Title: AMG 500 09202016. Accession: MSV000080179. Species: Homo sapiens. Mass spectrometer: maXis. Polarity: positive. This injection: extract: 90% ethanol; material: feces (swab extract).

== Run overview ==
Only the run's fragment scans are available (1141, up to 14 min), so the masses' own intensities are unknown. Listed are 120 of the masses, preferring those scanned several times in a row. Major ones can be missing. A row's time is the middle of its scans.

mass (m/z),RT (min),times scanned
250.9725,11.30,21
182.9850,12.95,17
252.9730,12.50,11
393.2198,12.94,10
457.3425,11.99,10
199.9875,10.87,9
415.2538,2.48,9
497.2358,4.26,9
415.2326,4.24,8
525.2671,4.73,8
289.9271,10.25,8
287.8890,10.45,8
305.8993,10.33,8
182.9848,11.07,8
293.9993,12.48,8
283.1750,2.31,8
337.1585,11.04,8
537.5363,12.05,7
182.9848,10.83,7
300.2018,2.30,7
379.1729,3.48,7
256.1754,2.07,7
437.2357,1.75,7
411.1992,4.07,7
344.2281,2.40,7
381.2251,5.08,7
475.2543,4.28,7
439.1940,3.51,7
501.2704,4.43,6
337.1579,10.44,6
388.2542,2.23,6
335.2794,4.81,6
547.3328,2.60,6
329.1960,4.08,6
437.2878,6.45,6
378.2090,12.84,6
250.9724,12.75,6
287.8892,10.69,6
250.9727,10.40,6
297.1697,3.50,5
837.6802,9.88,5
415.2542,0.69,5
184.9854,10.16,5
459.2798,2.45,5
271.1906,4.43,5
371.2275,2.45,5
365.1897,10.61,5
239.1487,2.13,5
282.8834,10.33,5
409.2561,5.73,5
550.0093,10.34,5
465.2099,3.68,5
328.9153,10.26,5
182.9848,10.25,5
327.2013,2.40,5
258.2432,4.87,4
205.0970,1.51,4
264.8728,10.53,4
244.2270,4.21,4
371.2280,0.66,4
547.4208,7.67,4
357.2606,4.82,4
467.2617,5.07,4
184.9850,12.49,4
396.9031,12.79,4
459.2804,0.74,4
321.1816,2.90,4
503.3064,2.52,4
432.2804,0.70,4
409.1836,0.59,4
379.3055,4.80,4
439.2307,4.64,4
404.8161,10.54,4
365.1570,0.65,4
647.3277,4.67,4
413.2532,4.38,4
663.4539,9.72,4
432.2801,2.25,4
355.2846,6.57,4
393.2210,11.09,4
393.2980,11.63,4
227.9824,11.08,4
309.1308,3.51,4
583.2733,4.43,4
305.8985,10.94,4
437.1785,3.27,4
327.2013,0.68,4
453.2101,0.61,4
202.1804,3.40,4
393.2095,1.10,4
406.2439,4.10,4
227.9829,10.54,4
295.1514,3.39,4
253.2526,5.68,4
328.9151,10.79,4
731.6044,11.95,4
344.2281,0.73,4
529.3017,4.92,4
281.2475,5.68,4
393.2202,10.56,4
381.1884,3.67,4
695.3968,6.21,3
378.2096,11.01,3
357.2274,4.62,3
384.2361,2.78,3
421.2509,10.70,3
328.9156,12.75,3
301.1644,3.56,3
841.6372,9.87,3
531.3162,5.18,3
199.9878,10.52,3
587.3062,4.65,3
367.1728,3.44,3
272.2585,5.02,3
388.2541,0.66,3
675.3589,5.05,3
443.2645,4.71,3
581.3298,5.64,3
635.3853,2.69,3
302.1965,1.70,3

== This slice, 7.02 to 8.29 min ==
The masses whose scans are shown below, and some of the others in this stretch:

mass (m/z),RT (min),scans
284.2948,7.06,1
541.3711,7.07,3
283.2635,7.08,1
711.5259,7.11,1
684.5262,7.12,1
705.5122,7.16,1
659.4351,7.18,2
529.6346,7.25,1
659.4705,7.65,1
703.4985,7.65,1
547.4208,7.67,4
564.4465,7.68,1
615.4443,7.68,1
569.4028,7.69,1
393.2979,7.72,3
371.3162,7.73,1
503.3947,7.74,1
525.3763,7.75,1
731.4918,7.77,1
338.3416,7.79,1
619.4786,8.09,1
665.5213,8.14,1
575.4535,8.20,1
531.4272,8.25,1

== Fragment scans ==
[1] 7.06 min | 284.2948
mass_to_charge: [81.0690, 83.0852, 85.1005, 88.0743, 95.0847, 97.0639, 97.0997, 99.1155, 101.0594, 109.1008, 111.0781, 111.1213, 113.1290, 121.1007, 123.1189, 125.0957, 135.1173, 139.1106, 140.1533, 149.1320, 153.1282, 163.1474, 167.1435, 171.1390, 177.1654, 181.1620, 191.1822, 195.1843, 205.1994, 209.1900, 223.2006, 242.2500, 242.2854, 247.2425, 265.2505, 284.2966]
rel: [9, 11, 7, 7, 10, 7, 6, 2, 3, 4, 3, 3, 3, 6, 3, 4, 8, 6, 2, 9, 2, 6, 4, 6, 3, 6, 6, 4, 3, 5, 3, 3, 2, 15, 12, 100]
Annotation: Fragments with one fitting formula: 99.1155 C7H15+, 97.0997 C7H13+, 88.0743 C4H10NO+, 85.1005 C6H13+, 83.0852 C6H11+, 81.0690 C6H9+. Formula candidates: C18H38NO+ 0.41. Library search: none.

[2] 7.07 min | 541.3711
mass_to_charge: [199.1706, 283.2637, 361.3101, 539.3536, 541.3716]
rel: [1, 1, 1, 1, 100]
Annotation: Composition C28H54NaO8+; not identified further. This scan alone may not settle the call.

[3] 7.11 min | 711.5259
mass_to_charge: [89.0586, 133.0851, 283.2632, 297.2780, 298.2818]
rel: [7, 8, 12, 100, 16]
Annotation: Ion formula probably C37H75O12+. Another ion of the same compound would help confirm this.
Peak assignments:
- 297.2780 C19H37O2+
- 283.2632 C18H35O2+
- 133.0851 C6H13O3+
- 89.0586 C4H9O2+

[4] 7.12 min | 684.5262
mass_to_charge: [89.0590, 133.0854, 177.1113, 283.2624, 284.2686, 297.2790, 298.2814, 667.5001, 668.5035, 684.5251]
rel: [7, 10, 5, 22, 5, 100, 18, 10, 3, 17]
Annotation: Precursor loses NH3 to 667.5001. Fragments with one fitting formula: 89.0590 C4H9O2+. Formula: undetermined. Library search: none.

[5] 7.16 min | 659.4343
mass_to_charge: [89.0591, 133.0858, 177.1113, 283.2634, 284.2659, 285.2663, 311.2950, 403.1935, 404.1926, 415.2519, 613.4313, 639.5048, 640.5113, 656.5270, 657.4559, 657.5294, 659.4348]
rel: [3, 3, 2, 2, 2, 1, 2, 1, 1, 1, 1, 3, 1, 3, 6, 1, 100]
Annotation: Fragments with one fitting formula: 133.0858 C6H13O3+, 89.0591 C4H9O2+. Possible markers: 133.0858 (polyethylene glycol unit), 89.0591 (polyethylene glycol unit). Formula: undetermined. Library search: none.

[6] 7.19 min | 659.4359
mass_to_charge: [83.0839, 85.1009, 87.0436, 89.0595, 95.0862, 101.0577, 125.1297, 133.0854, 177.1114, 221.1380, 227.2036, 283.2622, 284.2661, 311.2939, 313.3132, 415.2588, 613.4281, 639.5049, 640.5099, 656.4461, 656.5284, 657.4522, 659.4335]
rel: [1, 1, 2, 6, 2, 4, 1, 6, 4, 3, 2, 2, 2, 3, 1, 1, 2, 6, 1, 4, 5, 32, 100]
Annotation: Fragments with one fitting formula: 95.0862 C7H11+, 89.0595 C4H9O2+, 87.0436 C4H7O2+. Possible markers: 89.0595 (polyethylene glycol unit). Formula: undetermined. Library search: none.

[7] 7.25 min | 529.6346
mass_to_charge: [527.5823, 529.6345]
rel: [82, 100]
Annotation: Reads as inorganic or metal-containing ion.

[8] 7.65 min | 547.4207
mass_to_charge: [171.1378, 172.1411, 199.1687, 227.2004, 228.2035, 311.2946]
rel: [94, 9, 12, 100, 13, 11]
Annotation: Tentatively CCCCCCCCCCCC(=O)OCCOCCOCCOCCOCCOC(=O)CCCCCCC or a related isomer (C30H58O8, [M+H]+). Likely class: Glycerolipids.
Peak assignments:
- 311.2946 C20H39O2+
- 227.2004 C14H27O2+
- 199.1687 C12H23O2+
- 171.1378 C10H19O2+

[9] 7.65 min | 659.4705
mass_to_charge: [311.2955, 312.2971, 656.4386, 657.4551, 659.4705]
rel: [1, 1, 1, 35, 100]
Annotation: C34H68NaO10+; most likely C34H68O10 as [M+Na]+. No structure assigned.

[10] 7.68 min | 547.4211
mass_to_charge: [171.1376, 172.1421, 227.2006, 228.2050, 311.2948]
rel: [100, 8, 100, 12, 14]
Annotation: Tentatively CCCCCCCCCCCC(=O)OCCOCCOCCOCCOCCOC(=O)CCCCCCC or a related isomer (C30H58O8, [M+H]+).
Peak assignments:
- 311.2948 C20H39O2+
- 227.2006 C14H27O2+
- 171.1376 C10H19O2+

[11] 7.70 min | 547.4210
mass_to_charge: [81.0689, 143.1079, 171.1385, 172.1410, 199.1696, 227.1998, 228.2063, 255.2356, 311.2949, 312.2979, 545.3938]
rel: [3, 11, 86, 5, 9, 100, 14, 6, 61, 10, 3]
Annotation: Tentatively CCCCCCCCCCCC(=O)OCCOCCOCCOCCOCCOC(=O)CCCCCCC or a related isomer (C30H58O8, [M+H]+).
Peak assignments:
- 311.2949 C20H39O2+
- 227.1998 C14H27O2+
- 199.1696 C12H23O2+

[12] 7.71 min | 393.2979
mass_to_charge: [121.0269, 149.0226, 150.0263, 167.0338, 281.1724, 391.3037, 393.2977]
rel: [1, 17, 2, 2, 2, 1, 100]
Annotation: C22H42NaO4+; most likely C22H42O4 as [M+Na]+. No structure assigned.

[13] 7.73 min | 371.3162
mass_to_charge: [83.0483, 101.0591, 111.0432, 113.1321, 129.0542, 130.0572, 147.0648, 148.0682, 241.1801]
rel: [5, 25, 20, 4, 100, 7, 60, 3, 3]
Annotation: Appears at about the same time as scan 12, and together they fit one molecule, C22H42O4, as [M+Na]+ there and [M+H]+ here. Level 2: Di(2-ethylhexyl) adipate | C22H42O4 | [M+H]+ | C(OC(=O)CCCCC(=O)OCC(CC)CCCC)C(CC)CCCC Stereochemistry is not determined. (Lipids and lipid-like molecules > Fatty Acyls).
Peak assignments:
- 241.1801 C14H25O3+
- 147.0648 C6H11O4+
- 129.0542 C6H9O3+
- 111.0432 C6H7O2+
- 101.0591 C5H9O2+

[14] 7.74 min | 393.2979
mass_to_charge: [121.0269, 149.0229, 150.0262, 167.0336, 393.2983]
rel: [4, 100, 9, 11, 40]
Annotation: Comes out with scan 13, and together they fit one molecule, C22H42O4, as [M+H]+ there and [M+Na]+ here. That would make the ion C22H42NaO4+.

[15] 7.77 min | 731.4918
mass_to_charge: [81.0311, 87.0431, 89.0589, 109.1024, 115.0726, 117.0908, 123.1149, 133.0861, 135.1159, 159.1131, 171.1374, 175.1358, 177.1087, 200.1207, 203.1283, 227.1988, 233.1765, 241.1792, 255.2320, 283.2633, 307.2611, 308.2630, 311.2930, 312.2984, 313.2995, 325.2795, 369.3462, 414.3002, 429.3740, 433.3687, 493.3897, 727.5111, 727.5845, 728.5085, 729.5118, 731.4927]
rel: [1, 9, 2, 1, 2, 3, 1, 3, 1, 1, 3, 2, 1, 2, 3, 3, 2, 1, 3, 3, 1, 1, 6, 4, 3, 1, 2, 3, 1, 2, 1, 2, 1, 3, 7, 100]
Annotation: Ion formula probably C37H72NaO12+. Another ion of the same compound would help confirm this.
Peak assignments:
- 731.4927 precursor
- 311.2930 C20H39O2+
- 283.2633 C18H35O2+
- 255.2320 C16H31O2+
- 241.1792 C14H25O3+
- 227.1988 C14H27O2+
- 171.1374 C10H19O2+
- 135.1159 C10H15+
- 133.0861 C6H13O3+
- 117.0908 C6H13O2+
- 89.0589 C4H9O2+
- 87.0431 C4H7O2+
- 81.0311 C3H6NaO+

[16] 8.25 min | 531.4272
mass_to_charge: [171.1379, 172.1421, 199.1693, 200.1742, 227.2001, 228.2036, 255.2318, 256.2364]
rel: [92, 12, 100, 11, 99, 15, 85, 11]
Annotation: Ion formula probably C30H59O7+.
Peak assignments:
- 255.2318 C16H31O2+
- 227.2001 C14H27O2+
- 199.1693 C12H23O2+
- 171.1379 C10H19O2+
Chance of each structure for C30H58O7 [M+H]+:
- CCCCCCCCCCCC(=O)OCCOCCOCCOCCOC(=O)CCCCCCCCC (48%)
- other (52%)

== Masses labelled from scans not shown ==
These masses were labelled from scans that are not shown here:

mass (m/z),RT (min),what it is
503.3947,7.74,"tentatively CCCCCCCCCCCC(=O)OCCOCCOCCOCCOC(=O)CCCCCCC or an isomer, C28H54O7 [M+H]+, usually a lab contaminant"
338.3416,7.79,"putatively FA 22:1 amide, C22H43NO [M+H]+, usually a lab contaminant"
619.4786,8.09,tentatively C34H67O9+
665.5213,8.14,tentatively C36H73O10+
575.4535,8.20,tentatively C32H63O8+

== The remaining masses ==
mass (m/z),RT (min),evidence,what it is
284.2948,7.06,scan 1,unlabelled
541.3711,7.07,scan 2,probably C28H54NaO8+
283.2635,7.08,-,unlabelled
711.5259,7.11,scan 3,tentatively C37H75O12+
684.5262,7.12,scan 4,unlabelled
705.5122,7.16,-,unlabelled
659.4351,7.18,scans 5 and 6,unlabelled
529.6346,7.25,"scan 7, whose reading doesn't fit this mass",unlabelled
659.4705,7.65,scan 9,probably C34H68O10 [M+Na]+
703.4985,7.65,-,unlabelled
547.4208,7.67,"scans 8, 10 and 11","tentatively CCCCCCCCCCCC(=O)OCCOCCOCCOCCOCCOC(=O)CCCCCCC or an isomer, C30H58O8 [M+H]+, usually a lab contaminant"
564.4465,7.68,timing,"probably [M+NH4]+ of the molecule that gives 547.4208 (tentatively CCCCCCCCCCCC(=O)OCCOCCOCCOCCOCCOC(=O)CCCCCCC or an isomer), usually a lab contaminant"
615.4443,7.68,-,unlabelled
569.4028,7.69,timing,"probably [M+Na]+ of the molecule that gives 547.4208 (tentatively CCCCCCCCCCCC(=O)OCCOCCOCCOCCOCCOC(=O)CCCCCCC or an isomer), usually a lab contaminant"
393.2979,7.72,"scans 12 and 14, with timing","probably [M+Na]+ of the molecule that gives 371.3162 (putatively Di(2-ethylhexyl) adipate), usually a lab contaminant"
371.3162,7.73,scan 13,"putatively Di(2-ethylhexyl) adipate, C22H42O4 [M+H]+, usually a lab contaminant"
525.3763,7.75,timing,"probably [M+Na]+ of the molecule that gives 503.3947 (tentatively CCCCCCCCCCCC(=O)OCCOCCOCCOCCOC(=O)CCCCCCC or an isomer), usually a lab contaminant"
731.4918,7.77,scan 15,tentatively C37H72NaO12+
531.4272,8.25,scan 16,tentatively C30H59O7+

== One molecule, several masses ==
- At 7.67 min, 3 masses probably come from one molecule, tentatively CCCCCCCCCCCC(=O)OCCOCCOCCOCCOCCOC(=O)CCCCCCC or an isomer (C30H58O8), usually a lab contaminant: 547.4208 [M+H]+, 569.4028 [M+Na]+ and 564.4465 [M+NH4]+.
- At 7.73 min, 2 masses probably come from one molecule, putatively Di(2-ethylhexyl) adipate (C22H42O4), usually a lab contaminant: 371.3162 [M+H]+ and 393.2979 [M+Na]+.
- At 7.74 min, 2 masses probably come from one molecule, tentatively CCCCCCCCCCCC(=O)OCCOCCOCCOCCOC(=O)CCCCCCC or an isomer (C28H54O7), usually a lab contaminant: 503.3947 [M+H]+ and 525.3763 [M+Na]+.